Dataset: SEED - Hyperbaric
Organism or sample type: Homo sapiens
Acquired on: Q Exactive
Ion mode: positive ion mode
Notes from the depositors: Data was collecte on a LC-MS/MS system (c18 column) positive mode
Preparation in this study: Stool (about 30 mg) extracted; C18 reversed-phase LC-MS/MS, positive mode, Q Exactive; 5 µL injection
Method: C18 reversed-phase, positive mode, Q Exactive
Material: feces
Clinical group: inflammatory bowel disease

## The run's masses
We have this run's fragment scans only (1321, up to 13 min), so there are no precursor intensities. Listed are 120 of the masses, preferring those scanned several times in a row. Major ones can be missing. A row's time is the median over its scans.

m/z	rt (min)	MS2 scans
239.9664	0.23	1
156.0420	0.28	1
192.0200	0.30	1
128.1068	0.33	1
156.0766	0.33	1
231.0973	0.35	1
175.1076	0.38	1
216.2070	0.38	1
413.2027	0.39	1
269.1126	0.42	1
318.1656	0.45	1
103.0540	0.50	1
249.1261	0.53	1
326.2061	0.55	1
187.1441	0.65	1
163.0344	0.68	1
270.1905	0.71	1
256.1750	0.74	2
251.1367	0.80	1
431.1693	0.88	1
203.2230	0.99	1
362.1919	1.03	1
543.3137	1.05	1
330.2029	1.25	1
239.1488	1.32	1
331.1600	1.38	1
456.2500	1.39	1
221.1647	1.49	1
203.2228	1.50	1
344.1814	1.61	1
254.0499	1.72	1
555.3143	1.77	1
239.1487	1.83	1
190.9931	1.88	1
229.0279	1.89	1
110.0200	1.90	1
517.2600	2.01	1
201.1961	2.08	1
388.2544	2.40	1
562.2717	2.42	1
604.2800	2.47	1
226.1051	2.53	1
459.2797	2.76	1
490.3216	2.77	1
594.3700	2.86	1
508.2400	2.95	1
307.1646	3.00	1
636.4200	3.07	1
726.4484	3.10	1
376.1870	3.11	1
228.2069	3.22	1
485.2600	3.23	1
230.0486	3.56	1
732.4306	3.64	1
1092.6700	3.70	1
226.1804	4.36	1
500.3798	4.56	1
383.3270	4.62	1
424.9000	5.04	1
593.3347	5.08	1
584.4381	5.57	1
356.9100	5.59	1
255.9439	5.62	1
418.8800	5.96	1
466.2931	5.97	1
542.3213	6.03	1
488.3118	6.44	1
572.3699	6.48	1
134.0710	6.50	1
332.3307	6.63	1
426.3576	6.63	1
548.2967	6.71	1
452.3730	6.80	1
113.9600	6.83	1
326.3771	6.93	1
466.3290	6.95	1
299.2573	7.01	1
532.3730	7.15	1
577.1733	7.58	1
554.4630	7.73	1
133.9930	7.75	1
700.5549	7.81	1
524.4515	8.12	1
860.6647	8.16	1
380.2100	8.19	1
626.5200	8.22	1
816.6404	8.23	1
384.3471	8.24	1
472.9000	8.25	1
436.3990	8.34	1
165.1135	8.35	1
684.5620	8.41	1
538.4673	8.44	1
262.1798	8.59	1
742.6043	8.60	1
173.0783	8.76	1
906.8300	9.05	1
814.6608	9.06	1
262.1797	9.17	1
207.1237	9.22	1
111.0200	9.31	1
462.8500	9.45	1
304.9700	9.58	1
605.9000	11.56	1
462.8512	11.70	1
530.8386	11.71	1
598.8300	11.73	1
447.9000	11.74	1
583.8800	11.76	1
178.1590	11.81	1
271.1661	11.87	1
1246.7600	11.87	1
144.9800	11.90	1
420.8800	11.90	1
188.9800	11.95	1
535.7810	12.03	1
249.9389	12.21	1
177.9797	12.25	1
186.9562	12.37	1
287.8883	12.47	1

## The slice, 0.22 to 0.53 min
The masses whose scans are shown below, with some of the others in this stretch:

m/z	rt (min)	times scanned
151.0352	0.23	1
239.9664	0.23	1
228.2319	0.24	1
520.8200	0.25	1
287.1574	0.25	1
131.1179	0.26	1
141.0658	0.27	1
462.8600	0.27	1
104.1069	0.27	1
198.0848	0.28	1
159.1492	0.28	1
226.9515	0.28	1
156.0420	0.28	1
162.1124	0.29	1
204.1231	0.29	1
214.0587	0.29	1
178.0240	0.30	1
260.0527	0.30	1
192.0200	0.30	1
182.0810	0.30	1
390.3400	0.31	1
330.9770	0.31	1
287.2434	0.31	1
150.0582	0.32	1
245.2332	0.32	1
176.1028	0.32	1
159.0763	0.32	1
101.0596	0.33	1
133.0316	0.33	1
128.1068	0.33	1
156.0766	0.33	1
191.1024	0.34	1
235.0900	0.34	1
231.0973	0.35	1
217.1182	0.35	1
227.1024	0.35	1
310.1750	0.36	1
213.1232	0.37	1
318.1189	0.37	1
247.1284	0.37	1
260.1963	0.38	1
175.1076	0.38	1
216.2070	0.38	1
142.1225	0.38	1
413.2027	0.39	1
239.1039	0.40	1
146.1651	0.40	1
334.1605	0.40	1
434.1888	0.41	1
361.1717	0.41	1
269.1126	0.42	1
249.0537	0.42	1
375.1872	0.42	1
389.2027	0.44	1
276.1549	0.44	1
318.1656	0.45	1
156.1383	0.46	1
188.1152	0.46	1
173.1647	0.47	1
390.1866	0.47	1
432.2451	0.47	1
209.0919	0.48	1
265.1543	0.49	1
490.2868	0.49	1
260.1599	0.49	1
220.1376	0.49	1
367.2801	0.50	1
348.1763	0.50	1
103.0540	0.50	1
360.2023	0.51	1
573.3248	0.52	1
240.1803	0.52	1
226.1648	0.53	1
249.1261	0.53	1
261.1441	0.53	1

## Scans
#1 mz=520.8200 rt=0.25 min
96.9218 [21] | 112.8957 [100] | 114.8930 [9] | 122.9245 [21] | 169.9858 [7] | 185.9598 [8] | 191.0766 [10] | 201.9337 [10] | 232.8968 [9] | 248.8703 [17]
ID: Reads as inorganic or metal-containing ion.

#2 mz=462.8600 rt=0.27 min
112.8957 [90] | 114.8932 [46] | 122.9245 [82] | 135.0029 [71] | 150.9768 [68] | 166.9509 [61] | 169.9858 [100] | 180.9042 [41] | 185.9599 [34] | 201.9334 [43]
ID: No annotation.

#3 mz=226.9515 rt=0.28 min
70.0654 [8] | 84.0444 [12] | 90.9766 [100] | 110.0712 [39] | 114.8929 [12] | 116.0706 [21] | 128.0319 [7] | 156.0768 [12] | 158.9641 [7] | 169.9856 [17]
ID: Not annotated.

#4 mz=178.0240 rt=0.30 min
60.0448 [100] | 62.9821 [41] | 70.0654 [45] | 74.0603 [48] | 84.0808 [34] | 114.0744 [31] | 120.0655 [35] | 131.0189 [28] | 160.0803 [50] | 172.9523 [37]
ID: Unassigned.

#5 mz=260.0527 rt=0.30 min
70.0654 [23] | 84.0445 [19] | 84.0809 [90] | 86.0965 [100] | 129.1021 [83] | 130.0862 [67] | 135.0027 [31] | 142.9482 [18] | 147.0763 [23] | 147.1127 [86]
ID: Tentative composition C6H15NO8P+. This spectrum alone may not be enough to confirm it.
Possible structures for C6H14NO8P [M+H]+ (probability):
- glycero-3-phosphoserine, NC(COP(=O)(O)OCC(O)CO)C(=O)O (39%)
- not listed (61%)
Peak assignments:
- 130.0862 C6H12NO2+ loss of H3O6P
- 86.0965 C5H12N+ loss of CH3O8P
- 84.0809 C5H10N+ loss of CH5O8P
- 84.0445 C4H6NO+
- 70.0654 C4H8N+ loss of C2H7O8P

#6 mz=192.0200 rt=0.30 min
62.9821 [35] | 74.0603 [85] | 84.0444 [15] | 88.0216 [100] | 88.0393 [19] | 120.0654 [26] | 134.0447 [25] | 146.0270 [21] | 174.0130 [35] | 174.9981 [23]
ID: Not annotated.

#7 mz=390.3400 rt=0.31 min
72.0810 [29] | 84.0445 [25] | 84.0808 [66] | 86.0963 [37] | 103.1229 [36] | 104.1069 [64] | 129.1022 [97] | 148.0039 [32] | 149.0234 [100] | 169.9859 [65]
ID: Low-mass fragments fit 129.1022 C6H13N2O+, 104.1069 C5H14NO+, 103.1229 C5H15N2+, 86.0963 C5H12N+, 84.0808 C5H10N+, 84.0445 C4H6NO+, 72.0810 C4H10N+. Possible markers: 104.1069 (choline), 86.0963 (leucine or isoleucine immonium), 84.0808 (lysine or pipecolate immonium).

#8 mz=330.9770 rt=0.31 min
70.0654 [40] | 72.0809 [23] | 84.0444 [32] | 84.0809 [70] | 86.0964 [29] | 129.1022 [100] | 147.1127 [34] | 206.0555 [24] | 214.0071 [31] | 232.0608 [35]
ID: Low-mass fragments fit 129.1022 C6H13N2O+, 86.0964 C5H12N+, 84.0809 C5H10N+, 84.0444 C4H6NO+, 72.0809 C4H10N+, 70.0654 C4H8N+. Possible markers: 84.0809 (lysine or pipecolate immonium), 84.0444 (glutamate or glutamine fragment), 70.0654 (proline immonium).

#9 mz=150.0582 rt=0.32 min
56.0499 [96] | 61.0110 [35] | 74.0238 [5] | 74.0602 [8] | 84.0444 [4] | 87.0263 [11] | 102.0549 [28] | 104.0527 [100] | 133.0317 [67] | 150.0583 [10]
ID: Level 2: Methionine | C5H11NO2S | [M+H]+ | CSCCC(N)C(=O)O.
Peak assignments:
- 150.0583 C5H12NO2S+ precursor
- 133.0317 C5H9O2S+ loss of NH3
- 104.0527 C4H10NS+ loss of CH2O2
- 102.0549 C4H8NO2+ loss of CH4S
- 87.0263 C4H7S+ loss of CH5NO2
- 84.0444 C4H6NO+
- 74.0602 C3H8NO+ loss of C2H4OS
- 74.0238 C2H4NO2+ loss of C3H8S
- 61.0110 C2H5S+ loss of C3H7NO2
- 56.0499 C3H6N+ loss of C2H6O2S

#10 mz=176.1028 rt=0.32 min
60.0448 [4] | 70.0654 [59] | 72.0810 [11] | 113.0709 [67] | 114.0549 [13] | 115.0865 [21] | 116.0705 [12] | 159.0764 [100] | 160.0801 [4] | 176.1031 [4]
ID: [M+H]+, C6H13N3O3, NC(=O)NCCCC(N)C(=O)O, Citrulline [level 2].
Peak assignments:
- 176.1031 C6H14N3O3+ precursor
- 159.0764 C6H11N2O3+ loss of NH3
- 116.0705 C5H10NO2+ from *CCCC(N)C(=O)O
- 115.0865 C5H11N2O+ loss of CH3NO2
- 114.0549 C5H8NO2+ loss of CH6N2O
- 113.0709 C5H9N2O+ loss of CH5NO2
- 70.0654 C4H8N+ loss of C2H6N2O3

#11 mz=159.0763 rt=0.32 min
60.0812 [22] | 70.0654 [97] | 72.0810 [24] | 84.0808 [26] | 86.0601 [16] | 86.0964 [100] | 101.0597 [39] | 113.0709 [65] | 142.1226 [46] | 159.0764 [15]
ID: Comes out with scan 10, and together they fit one molecule, C6H13N3O3, as [M+H]+ there and [M+H-NH3]+ here. The ion is then C6H11N2O3+.
Peak assignments:
- 159.0764 C6H11N2O3+ precursor
- 113.0709 C5H9N2O+ loss of CH2O2
- 101.0597 C5H9O2+ loss of CH2N2O
- 86.0601 C4H8NO+ loss of C2H3NO2
- 84.0808 C5H10N+ loss of CHNO3
- 72.0810 C4H10N+ loss of C2HNO3
- 70.0654 C4H8N+ loss of C2H3NO3
- 60.0812 C3H10N+ loss of C3HNO3

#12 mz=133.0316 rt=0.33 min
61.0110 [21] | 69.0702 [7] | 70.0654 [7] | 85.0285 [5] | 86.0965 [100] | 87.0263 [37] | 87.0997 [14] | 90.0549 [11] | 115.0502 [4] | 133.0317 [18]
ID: Comes out with scan 9, and the two masses fit one molecule, C5H11NO2S, as [M+H]+ there and [M+H-NH3]+ here. Without that clue: Neutral losses: CH2O2 to 87.0263. Low-mass fragments fit 69.0702 C5H9+.

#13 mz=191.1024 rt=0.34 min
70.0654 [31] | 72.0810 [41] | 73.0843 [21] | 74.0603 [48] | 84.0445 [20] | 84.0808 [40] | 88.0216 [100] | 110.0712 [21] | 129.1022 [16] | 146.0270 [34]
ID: C7H15N2O4+; most likely C7H14N2O4 as [M+H]+. No structure assigned. Likely class: Carboxylic acids and derivatives.
Possible structures for C7H14N2O4 [M+H]+ (probability):
- alanyl-threonine, CC(N)C(=O)NC(C(=O)O)C(C)O (47%)
- 2-(3-aminopropanoylamino)-3-hydroxybutanoic acid, CC(O)C(NC(=O)CCN)C(=O)O (3%)
- not listed (50%)
Peak assignments:
- 129.1022 C6H13N2O+ loss of CH2O3
- 84.0808 C5H10N+ loss of C2H5NO4
- 84.0445 C4H6NO+ loss of C3H9NO3
- 74.0603 C3H8NO+ loss of C4H7NO3
- 72.0810 C4H10N+ loss of C3H5NO4
- 70.0654 C4H8N+ loss of C3H7NO4

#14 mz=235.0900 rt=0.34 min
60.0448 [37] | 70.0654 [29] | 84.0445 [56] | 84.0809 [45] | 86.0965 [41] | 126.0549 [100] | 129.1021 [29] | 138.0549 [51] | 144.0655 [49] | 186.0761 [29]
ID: Low-mass fragments fit 84.0809 C5H10N+, 84.0445 C4H6NO+, 70.0654 C4H8N+, 60.0448 C2H6NO+. Possible markers: 84.0809 (lysine or pipecolate immonium), 84.0445 (glutamate or glutamine fragment), 70.0654 (proline immonium).

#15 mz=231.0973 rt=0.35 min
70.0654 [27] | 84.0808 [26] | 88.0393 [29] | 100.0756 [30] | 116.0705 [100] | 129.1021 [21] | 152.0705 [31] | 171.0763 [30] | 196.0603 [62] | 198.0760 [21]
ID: Tentatively Aspartyl-proline, NC(CC(=O)O)C(=O)N1CCCC1C(=O)O or a related isomer (C9H14N2O5, [M+H]+).
Peak assignments:
- 196.0603 C9H10NO4+ loss of H2O + NH3
- 171.0763 C7H11N2O3+ loss of C2H4O2
- 152.0705 C8H10NO2+ loss of CH5NO3
- 129.1021 C6H13N2O+ loss of C3H2O4
- 116.0705 C5H10NO2+ loss of C4H5NO3
- 100.0756 C5H10NO+ loss of C4H5NO4
- 88.0393 C3H6NO2+ loss of C6H9NO3
- 84.0808 C5H10N+ loss of C4H5NO5
- 70.0654 C4H8N+ loss of C5H7NO5

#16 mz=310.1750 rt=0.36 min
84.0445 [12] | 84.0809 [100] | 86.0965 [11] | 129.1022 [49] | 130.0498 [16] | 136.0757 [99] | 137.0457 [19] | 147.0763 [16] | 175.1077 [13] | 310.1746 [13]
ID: Tentatively H-Lys-Tyr-OH, NCCCCC(N)C(=O)NC(Cc1ccc(O)cc1)C(=O)O or a related isomer (C15H23N3O4, [M+H]+). Likely class: Carboxylic acids and derivatives.
Possible structures for C15H23N3O4 [M+H]+ (probability):
- H-Lys-Tyr-OH, NCCCCC(N)C(=O)NC(Cc1ccc(O)cc1)C(=O)O (39%)
- tyrosyllysine, NCCCCC(NC(=O)C(N)Cc1ccc(O)cc1)C(=O)O (16%)
- not listed (45%)
Peak assignments:
- 310.1746 C15H24N3O4+ precursor
- 175.1077 C7H15N2O3+ loss of C8H9NO
- 147.0763 C5H11N2O3+ loss of C10H13NO
- 136.0757 C8H10NO+ loss of C7H14N2O3
- 130.0498 C5H8NO3+ loss of C10H16N2O
- 129.1022 C6H13N2O+ loss of C9H11NO3
- 86.0965 C5H12N+
- 84.0809 C5H10N+
- 84.0445 C4H6NO+

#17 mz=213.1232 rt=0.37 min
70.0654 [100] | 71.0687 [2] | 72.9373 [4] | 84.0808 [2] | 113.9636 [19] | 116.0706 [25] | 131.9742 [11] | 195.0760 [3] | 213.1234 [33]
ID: Likely Pro-Pro, O=C(O)C1CCCN1C(=O)C1CCCN1 or a close isomer (C10H16N2O3, [M+H]+). Likely class: Carboxylic acids and derivatives.
Peak assignments:
- 213.1234 C10H17N2O3+ precursor
- 116.0706 C5H10NO2+ loss of C5H7NO
- 70.0654 C4H8N+ loss of C6H9NO3

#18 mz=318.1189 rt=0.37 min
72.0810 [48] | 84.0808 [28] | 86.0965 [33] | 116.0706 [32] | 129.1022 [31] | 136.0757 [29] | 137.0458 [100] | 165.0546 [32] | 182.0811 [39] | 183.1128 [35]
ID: Tentative composition C13H20NO8+. This ion alone may not settle the call.
Peak assignments:
- 182.0811 C9H12NO3+ loss of C4H8O5
- 165.0546 C9H9O3+ loss of C4H11NO5
- 136.0757 C8H10NO+ loss of C5H10O7
- 116.0706 C5H10NO2+
- 86.0965 C5H12N+
- 84.0808 C5H10N+
- 72.0810 C4H10N+

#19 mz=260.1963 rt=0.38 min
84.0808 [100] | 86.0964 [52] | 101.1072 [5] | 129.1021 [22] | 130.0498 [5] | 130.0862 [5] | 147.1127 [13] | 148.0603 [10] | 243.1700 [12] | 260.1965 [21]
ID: Tentatively H-Lys-Leu-OH, CC(C)CC(NC(=O)C(N)CCCCN)C(=O)O or a related isomer (C12H25N3O3, [M+H]+). Likely class: Carboxylic acids and derivatives.
Peak assignments:
- 260.1965 C12H26N3O3+ precursor
- 243.1700 C12H23N2O3+ loss of NH3
- 147.1127 C6H15N2O2+ loss of C6H11NO
- 130.0862 C6H12NO2+ loss of C6H14N2O
- 130.0498 C5H8NO3+ loss of C7H18N2
- 129.1021 C6H13N2O+ loss of C6H13NO2
- 101.1072 C5H13N2+ loss of C7H13NO3
- 86.0964 C5H12N+ loss of C7H14N2O3
- 84.0808 C5H10N+ loss of C7H16N2O3

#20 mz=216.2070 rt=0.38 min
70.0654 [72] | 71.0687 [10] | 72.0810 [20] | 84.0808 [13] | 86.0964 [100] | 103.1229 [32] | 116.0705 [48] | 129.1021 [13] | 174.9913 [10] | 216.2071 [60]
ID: C11H26N3O+; most likely C11H25N3O as [M+H]+. No structure assigned. Likely class: Carboxylic acids and derivatives.
Possible structures for C11H25N3O [M+H]+ (probability):
- CC(C)CC(N)C(=O)NCCCCCN (in silico) (12%)
- CCC(C)C(N)C(=O)NCCCCCN (in silico) (7%)
- not listed (81%)
Peak assignments:
- 216.2071 C11H26N3O+ precursor
- 129.1021 C6H13N2O+ loss of C5H13N
- 103.1229 C5H15N2+ loss of C6H11NO
- 86.0964 C5H12N+ loss of C6H14N2O
- 84.0808 C5H10N+ loss of C6H16N2O
- 72.0810 C4H10N+ loss of C7H16N2O
- 70.0654 C4H8N+ loss of C7H18N2O

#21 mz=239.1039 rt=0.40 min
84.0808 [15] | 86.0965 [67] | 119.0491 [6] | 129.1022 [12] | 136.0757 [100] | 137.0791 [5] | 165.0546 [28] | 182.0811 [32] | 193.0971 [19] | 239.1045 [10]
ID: Low-mass fragments fit 136.0757 C8H10NO+, 129.1022 C6H13N2O+, 86.0965 C5H12N+, 84.0808 C5H10N+. Possible markers: 136.0757 (tyrosine immonium), 86.0965 (leucine or isoleucine immonium).

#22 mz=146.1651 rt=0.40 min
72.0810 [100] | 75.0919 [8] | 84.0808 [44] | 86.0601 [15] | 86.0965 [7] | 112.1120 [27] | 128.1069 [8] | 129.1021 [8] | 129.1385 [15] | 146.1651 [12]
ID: [M+H]+ of C7H19N3, probably spermidine, NCCCCNCCCN. Likely class: Organonitrogen compounds.
Possible structures for C7H19N3 [M+H]+ (probability):
- spermidine, NCCCCNCCCN (88%)
- not listed (12%)
Peak assignments:
- 146.1651 C7H20N3+ precursor
- 129.1385 C7H17N2+ loss of NH3
- 86.0965 C5H12N+ loss of C2H8N2
- 75.0919 C3H11N2+ loss of C4H9N
- 72.0810 C4H10N+ from *CCCCN

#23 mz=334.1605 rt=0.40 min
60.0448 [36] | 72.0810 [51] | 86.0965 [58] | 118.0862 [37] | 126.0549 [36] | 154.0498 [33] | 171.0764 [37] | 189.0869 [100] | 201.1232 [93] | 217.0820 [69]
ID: C13H24N3O7+; most likely C13H23N3O7 as [M+H]+. No structure assigned.
Possible structures for C13H23N3O7 [M+H]+ (probability):
- Ser-Glu-Val, CC(C)C(NC(=O)C(CCC(=O)O)NC(=O)C(N)CO)C(=O)O (11%)
- Glu-Val-Ser, CC(C)C(NC(=O)C(N)CCC(=O)O)C(=O)NC(CO)C(=O)O (3%)
- not listed (86%)
Peak assignments:
- 217.0820 C8H13N2O5+ loss of C5H11NO2
- 201.1232 C9H17N2O3+ loss of C4H7NO4
- 189.0869 C7H13N2O4+ loss of C6H11NO3
- 171.0764 C7H11N2O3+ loss of C6H13NO4
- 154.0498 C7H8NO3+ loss of C6H16N2O4
- 126.0549 C6H8NO2+
- 118.0862 C5H12NO2+
- 86.0965 C5H12N+
- 72.0810 C4H10N+
- 60.0448 C2H6NO+

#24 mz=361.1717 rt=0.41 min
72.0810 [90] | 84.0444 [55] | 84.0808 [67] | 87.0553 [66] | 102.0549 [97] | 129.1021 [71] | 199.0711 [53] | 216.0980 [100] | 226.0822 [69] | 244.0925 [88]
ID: Tentatively Asn-Glu-Val, CC(C)C(NC(=O)C(CCC(=O)O)NC(=O)C(N)CC(N)=O)C(=O)O or a related isomer (C14H24N4O7, [M+H]+).
Peak assignments:
- 244.0925 C9H14N3O5+ loss of C5H11NO2
- 226.0822 C9H12N3O4+ loss of C5H13NO3
- 216.0980 C8H14N3O4+ loss of C6H11NO3
- 199.0711 C8H11N2O4+ loss of C6H14N2O3
- 129.1021 C6H13N2O+
- 102.0549 C4H8NO2+
- 87.0553 C3H7N2O+
- 84.0808 C5H10N+
- 84.0444 C4H6NO+
- 72.0810 C4H10N+

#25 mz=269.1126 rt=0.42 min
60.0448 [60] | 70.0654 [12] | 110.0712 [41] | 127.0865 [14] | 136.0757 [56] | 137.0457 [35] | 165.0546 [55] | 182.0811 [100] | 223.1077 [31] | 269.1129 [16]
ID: C12H16N2O5, [M+H]+: Ser-Tyr or an isomer (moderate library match). NC(CO)C(=O)NC(Cc1ccc(O)cc1)C(=O)O. Belongs to Organic acids and derivatives > Carboxylic acids and derivatives.
Peak assignments:
- 269.1129 C12H17N2O5+ precursor
- 223.1077 C11H15N2O3+ loss of CH2O2
- 182.0811 C9H12NO3+ loss of C3H5NO2
- 165.0546 C9H9O3+ loss of C3H8N2O2
- 136.0757 C8H10NO+ loss of C4H7NO4
- 60.0448 C2H6NO+

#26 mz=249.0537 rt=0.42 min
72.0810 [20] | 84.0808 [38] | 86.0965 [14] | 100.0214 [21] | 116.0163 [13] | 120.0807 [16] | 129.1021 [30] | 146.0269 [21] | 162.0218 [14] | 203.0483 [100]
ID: C8H13N2O5S+; most likely C8H12N2O5S as [M+H]+. No structure assigned. Likely class: Carboxylic acids and derivatives.
Possible structures for C8H12N2O5S [M+H]+ (probability):
- CC1(C(=O)O)NC(C(=O)NCC(=O)O)CS1 (in silico) (11%)
- O=C(O)CNC(=O)C1CSCC(C(=O)O)N1 (in silico) (8%)
- not listed (81%)
Peak assignments:
- 203.0483 C7H11N2O3S+ loss of CH2O2
- 162.0218 C5H8NO3S+ loss of C3H5NO2
- 146.0269 C5H8NO2S+ loss of C3H5NO3
- 129.1021 C6H13N2O+ loss of C2O4S
- 120.0807 C8H10N+ loss of H3NO5S
- 116.0163 C4H6NOS+ loss of C4H7NO4
- 100.0214 C4H6NS+ loss of C4H7NO5
- 86.0965 C5H12N+ loss of C3HNO5S
- 84.0808 C5H10N+ loss of C3H3NO5S
- 72.0810 C4H10N+ loss of C4H3NO5S

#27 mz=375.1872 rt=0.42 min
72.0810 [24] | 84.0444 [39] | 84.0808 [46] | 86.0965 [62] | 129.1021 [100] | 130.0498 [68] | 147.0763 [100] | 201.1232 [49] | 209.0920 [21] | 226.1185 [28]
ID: Tentatively Asp-Leu-Gln, CC(C)CC(NC(=O)C(N)CC(=O)O)C(=O)NC(CCC(N)=O)C(=O)O or a related isomer (C15H26N4O7, [M+H]+).
Peak assignments:
- 226.1185 C10H16N3O3+ loss of C5H11NO4
- 209.0920 C10H13N2O3+ loss of C5H14N2O4
- 201.1232 C9H17N2O3+ loss of C6H10N2O4
- 147.0763 C5H11N2O3+
- 130.0498 C5H8NO3+
- 129.1021 C6H13N2O+
- 86.0965 C5H12N+
- 84.0808 C5H10N+
- 84.0444 C4H6NO+
- 72.0810 C4H10N+

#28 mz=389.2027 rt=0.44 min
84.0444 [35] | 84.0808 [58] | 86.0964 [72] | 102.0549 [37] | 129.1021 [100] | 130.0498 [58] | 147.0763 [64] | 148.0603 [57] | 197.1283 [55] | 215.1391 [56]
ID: Tentatively Gln-Leu-Glu, CC(C)CC(NC(=O)C(N)CCC(N)=O)C(=O)NC(CCC(=O)O)C(=O)O or a related isomer (C16H28N4O7, [M+H]+). Likely class: Polypeptides.
Peak assignments:
- 215.1391 C10H19N2O3+ loss of C6H10N2O4
- 197.1283 C10H17N2O2+ loss of C6H12N2O5
- 148.0603 C5H10NO4+
- 147.0763 C5H11N2O3+
- 130.0498 C5H8NO3+
- 129.1021 C6H13N2O+
- 102.0549 C4H8NO2+
- 86.0964 C5H12N+
- 84.0808 C5H10N+
- 84.0444 C4H6NO+

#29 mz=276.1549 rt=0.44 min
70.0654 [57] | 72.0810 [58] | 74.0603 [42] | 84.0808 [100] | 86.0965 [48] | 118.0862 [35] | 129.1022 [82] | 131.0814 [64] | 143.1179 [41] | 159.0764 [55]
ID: C11H22N3O5+; most likely C11H21N3O5 as [M+H]+. No structure assigned.
Peak assignments:
- 159.0764 C6H11N2O3+ loss of C5H11NO2
- 143.1179 C7H15N2O+ loss of C4H7NO4
- 131.0814 C5H11N2O2+ loss of C6H11NO3
- 129.1022 C6H13N2O+ loss of C5H9NO4
- 118.0862 C5H12NO2+ loss of C6H10N2O3
- 86.0965 C5H12N+ loss of C6H10N2O5
- 84.0808 C5H10N+ loss of C6H12N2O5
- 74.0603 C3H8NO+
- 72.0810 C4H10N+
- 70.0654 C4H8N+

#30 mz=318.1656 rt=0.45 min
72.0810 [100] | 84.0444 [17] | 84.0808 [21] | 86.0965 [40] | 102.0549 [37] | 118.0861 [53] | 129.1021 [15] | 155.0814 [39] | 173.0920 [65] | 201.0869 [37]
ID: Tentatively Glu-Ala-Val, CC(NC(=O)C(N)CCC(=O)O)C(=O)NC(C(=O)O)C(C)C or a related isomer (C13H23N3O6, [M+H]+).
Peak assignments:
- 201.0869 C8H13N2O4+ loss of C5H11NO2
- 173.0920 C7H13N2O3+ loss of C6H11NO3
- 155.0814 C7H11N2O2+ loss of C6H13NO4
- 129.1021 C6H13N2O+ loss of C7H11NO5
- 118.0861 C5H12NO2+
- 102.0549 C4H8NO2+
- 86.0965 C5H12N+
- 84.0808 C5H10N+
- 84.0444 C4H6NO+
- 72.0810 C4H10N+

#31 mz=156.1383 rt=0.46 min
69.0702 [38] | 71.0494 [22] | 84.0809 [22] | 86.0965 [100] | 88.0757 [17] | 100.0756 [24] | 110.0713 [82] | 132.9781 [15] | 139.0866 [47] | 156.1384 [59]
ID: Composition C9H18NO+; not identified further.
Possible structures (probability):
- N-pent-4-enylbutanamide, C=CCCCNC(=O)CCC as [M+H]+ (31%)
- N-(4-hydroxypentyl)butanamide, CCCC(=O)NCCCC(C)O as [M+H-H2O]+ (8%)
- not listed (61%)
Peak assignments:
- 156.1384 C9H18NO+ precursor
- 100.0756 C5H10NO+ loss of C4H8
- 88.0757 C4H10NO+ loss of C5H8
- 86.0965 C5H12N+ loss of C4H6O
- 84.0809 C5H10N+ loss of C4H8O
- 71.0494 C4H7O+ loss of C5H11N
- 69.0702 C5H9+ loss of C4H9NO

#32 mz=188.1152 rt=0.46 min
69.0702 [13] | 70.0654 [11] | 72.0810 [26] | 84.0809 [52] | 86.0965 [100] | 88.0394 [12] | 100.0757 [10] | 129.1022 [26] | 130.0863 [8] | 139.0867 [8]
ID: Low-mass fragments fit 130.0863 C6H12NO2+, 129.1022 C6H13N2O+, 86.0965 C5H12N+, 84.0809 C5H10N+, 72.0810 C4H10N+, 70.0654 C4H8N+, 69.0702 C5H9+. Possible markers: 86.0965 (leucine or isoleucine immonium), 84.0809 (lysine or pipecolate immonium).

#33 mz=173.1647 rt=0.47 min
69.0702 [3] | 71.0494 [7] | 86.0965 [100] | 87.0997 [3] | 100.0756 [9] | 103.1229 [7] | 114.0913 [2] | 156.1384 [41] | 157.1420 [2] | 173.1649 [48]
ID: Composition C9H21N2O+; not identified further. Likely class: Carboximidic acids and derivatives.
Peak assignments:
- 173.1649 C9H21N2O+ precursor
- 156.1384 C9H18NO+ loss of NH3
- 103.1229 C5H15N2+ loss of C4H6O
- 100.0756 C5H10NO+ loss of C4H11N
- 86.0965 C5H12N+ loss of C4H9NO
- 71.0494 C4H7O+ loss of C5H14N2

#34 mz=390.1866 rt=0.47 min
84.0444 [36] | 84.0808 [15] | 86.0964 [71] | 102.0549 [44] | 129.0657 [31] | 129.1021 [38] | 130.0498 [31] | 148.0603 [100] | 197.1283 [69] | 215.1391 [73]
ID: Tentatively Glu-Leu-Glu, CC(C)CC(NC(=O)C(N)CCC(=O)O)C(=O)NC(CCC(=O)O)C(=O)O or a related isomer (C16H27N3O8, [M+H]+). Likely class: Polypeptides.
Peak assignments:
- 215.1391 C10H19N2O3+ loss of C6H9NO5
- 197.1283 C10H17N2O2+ loss of C6H11NO6
- 148.0603 C5H10NO4+
- 130.0498 C5H8NO3+
- 129.1021 C6H13N2O+
- 129.0657 C5H9N2O2+
- 102.0549 C4H8NO2+
- 86.0964 C5H12N+
- 84.0808 C5H10N+
- 84.0444 C4H6NO+

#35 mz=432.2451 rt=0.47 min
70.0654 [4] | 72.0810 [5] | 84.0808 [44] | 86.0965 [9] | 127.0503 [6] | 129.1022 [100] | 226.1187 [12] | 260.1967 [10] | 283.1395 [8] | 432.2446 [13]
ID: C18H34N5O7+; most likely C18H33N5O7 as [M+H]+. No structure assigned. Likely class: Polypeptides.
Peak assignments:
- 432.2446 C18H34N5O7+ precursor
- 283.1395 C12H19N4O4+ loss of C6H15NO3
- 260.1967 C12H26N3O3+ loss of C6H8N2O4
- 226.1187 C10H16N3O3+
- 129.1022 C6H13N2O+
- 127.0503 C5H7N2O2+
- 86.0965 C5H12N+
- 84.0808 C5H10N+
- 72.0810 C4H10N+
- 70.0654 C4H8N+

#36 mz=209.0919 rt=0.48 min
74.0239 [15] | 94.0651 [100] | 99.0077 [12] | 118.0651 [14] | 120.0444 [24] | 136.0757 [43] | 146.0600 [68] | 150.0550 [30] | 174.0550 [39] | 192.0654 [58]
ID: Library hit: Kynurenine; C10H12N2O3; [M+H]+; Nc1ccccc1C(=O)CC(N)C(=O)O. Belongs to Organic oxygen compounds / Organooxygen compounds.
Peak assignments:
- 192.0654 C10H10NO3+ loss of NH3
- 174.0550 C10H8NO2+ loss of H2O + NH3
- 150.0550 C8H8NO2+ loss of C2H5NO
- 146.0600 C9H8NO+ loss of CH5NO2
- 136.0757 C8H10NO+ from *CC(=O)c1ccccc1N
- 120.0444 C7H6NO+ from *C(=O)c1ccccc1N
- 118.0651 C8H8N+ loss of C2H5NO3
- 99.0077 C4H3O3+ loss of C6H10N2
- 94.0651 C6H8N+ from *c1ccccc1N
- 74.0239 C2H4NO2+ loss of C8H9NO

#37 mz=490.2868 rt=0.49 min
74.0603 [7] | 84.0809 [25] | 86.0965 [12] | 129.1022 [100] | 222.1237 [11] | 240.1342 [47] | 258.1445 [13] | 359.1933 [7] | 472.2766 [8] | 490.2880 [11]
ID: C21H40N5O8+; most likely C21H39N5O8 as [M+H]+. No structure assigned.
Peak assignments:
- 490.2880 C21H40N5O8+ precursor
- 472.2766 C21H38N5O7+ loss of H2O
- 359.1933 C15H27N4O6+ loss of C6H13NO2
- 258.1445 C11H20N3O4+
- 240.1342 C11H18N3O3+
- 222.1237 C11H16N3O2+
- 129.1022 C6H13N2O+
- 86.0965 C5H12N+
- 84.0809 C5H10N+
- 74.0603 C3H8NO+

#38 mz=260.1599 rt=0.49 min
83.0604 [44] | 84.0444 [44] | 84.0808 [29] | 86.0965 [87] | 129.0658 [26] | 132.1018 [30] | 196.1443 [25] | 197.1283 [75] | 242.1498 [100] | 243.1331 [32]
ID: C11H22N3O4+; most likely C11H21N3O4 as [M+H]+. No structure assigned. Likely class: Carboxylic acids and derivatives.
Possible structures for C11H21N3O4 [M+H]+ (probability):
- Gln-Ile, CCC(C)C(NC(=O)C(N)CCC(N)=O)C(=O)O (10%)
- Gln-Leu, CC(C)CC(NC(=O)C(N)CCC(N)=O)C(=O)O (6%)
- not listed (84%)
Peak assignments:
- 243.1331 C11H19N2O4+ loss of NH3
- 242.1498 C11H20N3O3+ loss of H2O
- 197.1283 C10H17N2O2+ loss of CH5NO2
- 196.1443 C10H18N3O+ loss of CH2O2 + H2O
- 132.1018 C6H14NO2+ loss of C5H8N2O2
- 129.0658 C5H9N2O2+ loss of C6H13NO2
- 86.0965 C5H12N+ loss of C6H10N2O4
- 84.0808 C5H10N+ loss of C6H12N2O4
- 84.0444 C4H6NO+ loss of C7H16N2O3
- 83.0604 C4H7N2+ loss of C7H15NO4

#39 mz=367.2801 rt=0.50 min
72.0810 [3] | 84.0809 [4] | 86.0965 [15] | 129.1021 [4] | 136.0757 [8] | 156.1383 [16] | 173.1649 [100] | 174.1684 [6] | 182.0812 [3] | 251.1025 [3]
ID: Low-mass fragments fit 173.1649 C9H21N2O+, 156.1383 C9H18NO+, 136.0757 C8H10NO+, 86.0965 C5H12N+. Candidate ion formulas, none certain: C17H39N2O6+, score 0.10.

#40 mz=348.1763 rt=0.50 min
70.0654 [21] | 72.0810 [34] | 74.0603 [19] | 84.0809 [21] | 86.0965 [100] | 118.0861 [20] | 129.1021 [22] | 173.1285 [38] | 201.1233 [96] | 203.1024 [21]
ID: C14H26N3O7+; most likely C14H25N3O7 as [M+H]+. No structure assigned. Likely class: Polypeptides.
Possible structures for C14H25N3O7 [M+H]+ (probability):
- Leu-Ser-Glu, CC(C)CC(N)C(=O)NC(CO)C(=O)NC(CCC(=O)O)C(=O)O (14%)
- not listed (86%)
Peak assignments:
- 203.1024 C8H15N2O4+ loss of C6H11NO3
- 201.1233 C9H17N2O3+ loss of C5H9NO4
- 173.1285 C8H17N2O2+ loss of C6H9NO5
- 129.1021 C6H13N2O+
- 118.0861 C5H12NO2+
- 86.0965 C5H12N+
- 84.0809 C5H10N+
- 74.0603 C3H8NO+
- 72.0810 C4H10N+
- 70.0654 C4H8N+

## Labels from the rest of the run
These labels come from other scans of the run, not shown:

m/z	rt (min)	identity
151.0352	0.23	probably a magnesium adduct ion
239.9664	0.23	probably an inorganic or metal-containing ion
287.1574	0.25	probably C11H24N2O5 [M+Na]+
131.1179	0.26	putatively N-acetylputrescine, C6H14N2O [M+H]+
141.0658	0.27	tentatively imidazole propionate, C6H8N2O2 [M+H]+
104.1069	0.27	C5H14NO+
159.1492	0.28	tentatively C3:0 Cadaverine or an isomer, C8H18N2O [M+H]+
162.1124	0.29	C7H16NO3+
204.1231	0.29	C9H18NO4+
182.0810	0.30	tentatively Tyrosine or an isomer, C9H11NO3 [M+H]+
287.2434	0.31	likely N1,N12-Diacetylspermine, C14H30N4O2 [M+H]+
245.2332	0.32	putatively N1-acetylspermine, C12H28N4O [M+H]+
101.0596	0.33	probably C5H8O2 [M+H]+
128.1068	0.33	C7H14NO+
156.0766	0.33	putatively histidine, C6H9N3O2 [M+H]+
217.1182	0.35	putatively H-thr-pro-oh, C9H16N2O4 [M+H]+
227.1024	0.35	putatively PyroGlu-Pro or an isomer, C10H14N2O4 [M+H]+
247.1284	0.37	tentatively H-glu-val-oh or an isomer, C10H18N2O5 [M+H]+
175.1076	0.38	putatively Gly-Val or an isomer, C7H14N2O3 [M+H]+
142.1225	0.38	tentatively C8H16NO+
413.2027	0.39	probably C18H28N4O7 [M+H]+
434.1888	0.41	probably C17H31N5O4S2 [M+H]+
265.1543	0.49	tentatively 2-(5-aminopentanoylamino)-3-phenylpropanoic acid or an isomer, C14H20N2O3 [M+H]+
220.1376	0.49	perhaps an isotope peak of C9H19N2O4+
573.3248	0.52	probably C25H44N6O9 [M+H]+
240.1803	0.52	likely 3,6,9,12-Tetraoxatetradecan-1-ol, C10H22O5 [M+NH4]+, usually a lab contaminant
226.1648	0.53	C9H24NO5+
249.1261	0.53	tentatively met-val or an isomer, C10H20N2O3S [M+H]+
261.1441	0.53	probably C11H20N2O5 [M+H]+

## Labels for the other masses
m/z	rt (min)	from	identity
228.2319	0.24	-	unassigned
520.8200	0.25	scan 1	probably an inorganic or metal-containing ion
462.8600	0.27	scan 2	unassigned
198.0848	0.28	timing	probably [M+Na]+ of the molecule that gives 176.1028 (putatively Citrulline)
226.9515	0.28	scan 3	unassigned
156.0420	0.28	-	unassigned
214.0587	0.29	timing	probably [M+K]+ of the molecule that gives 176.1028 (putatively Citrulline)
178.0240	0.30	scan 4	unassigned
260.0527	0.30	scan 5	tentatively C6H15NO8P+
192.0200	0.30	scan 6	unassigned
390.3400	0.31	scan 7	unassigned
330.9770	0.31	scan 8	unassigned
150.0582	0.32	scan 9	putatively Methionine, C5H11NO2S [M+H]+
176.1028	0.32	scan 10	putatively Citrulline, C6H13N3O3 [M+H]+
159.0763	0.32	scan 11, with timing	probably [M+H-NH3]+ of the molecule that gives 176.1028 (putatively Citrulline)
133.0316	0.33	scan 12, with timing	probably [M+H-NH3]+ of the molecule that gives 150.0582 (putatively Methionine)
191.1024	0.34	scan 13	probably C7H14N2O4 [M+H]+
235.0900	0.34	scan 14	unassigned
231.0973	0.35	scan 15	tentatively Aspartyl-proline or an isomer, C9H14N2O5 [M+H]+
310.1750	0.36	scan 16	tentatively H-Lys-Tyr-OH or an isomer, C15H23N3O4 [M+H]+
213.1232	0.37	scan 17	likely Pro-Pro or an isomer, C10H16N2O3 [M+H]+
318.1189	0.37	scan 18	tentatively C13H20NO8+
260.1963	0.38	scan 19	tentatively H-Lys-Leu-OH or an isomer, C12H25N3O3 [M+H]+
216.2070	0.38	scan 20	probably C11H25N3O [M+H]+
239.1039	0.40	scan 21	unassigned
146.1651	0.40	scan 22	likely spermidine, C7H19N3 [M+H]+
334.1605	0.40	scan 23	probably C13H23N3O7 [M+H]+
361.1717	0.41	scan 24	tentatively Asn-Glu-Val or an isomer, C14H24N4O7 [M+H]+
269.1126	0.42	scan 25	tentatively Ser-Tyr or an isomer, C12H16N2O5 [M+H]+
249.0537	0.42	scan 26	probably C8H12N2O5S [M+H]+
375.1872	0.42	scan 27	tentatively Asp-Leu-Gln or an isomer, C15H26N4O7 [M+H]+
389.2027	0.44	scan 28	tentatively Gln-Leu-Glu or an isomer, C16H28N4O7 [M+H]+
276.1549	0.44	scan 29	probably C11H21N3O5 [M+H]+
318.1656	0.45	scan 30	tentatively Glu-Ala-Val or an isomer, C13H23N3O6 [M+H]+
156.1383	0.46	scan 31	C9H18NO+
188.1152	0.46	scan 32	unassigned
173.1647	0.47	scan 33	C9H21N2O+
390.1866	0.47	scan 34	tentatively Glu-Leu-Glu or an isomer, C16H27N3O8 [M+H]+
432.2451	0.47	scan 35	probably C18H33N5O7 [M+H]+
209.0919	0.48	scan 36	putatively Kynurenine, C10H12N2O3 [M+H]+
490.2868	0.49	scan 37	probably C21H39N5O8 [M+H]+
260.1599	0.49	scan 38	probably C11H21N3O4 [M+H]+
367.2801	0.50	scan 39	unassigned
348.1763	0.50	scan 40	probably C14H25N3O7 [M+H]+
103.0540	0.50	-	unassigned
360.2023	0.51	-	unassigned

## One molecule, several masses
- At 0.32 min, 2 masses probably come from one molecule, putatively Methionine (C5H11NO2S): 150.0582 [M+H]+ and 133.0316 [M+H-NH3]+.
- At 0.32 min, 4 masses probably come from one molecule, putatively Citrulline (C6H13N3O3): 176.1028 [M+H]+, 198.0848 [M+Na]+, 214.0587 [M+K]+ and 159.0763 [M+H-NH3]+.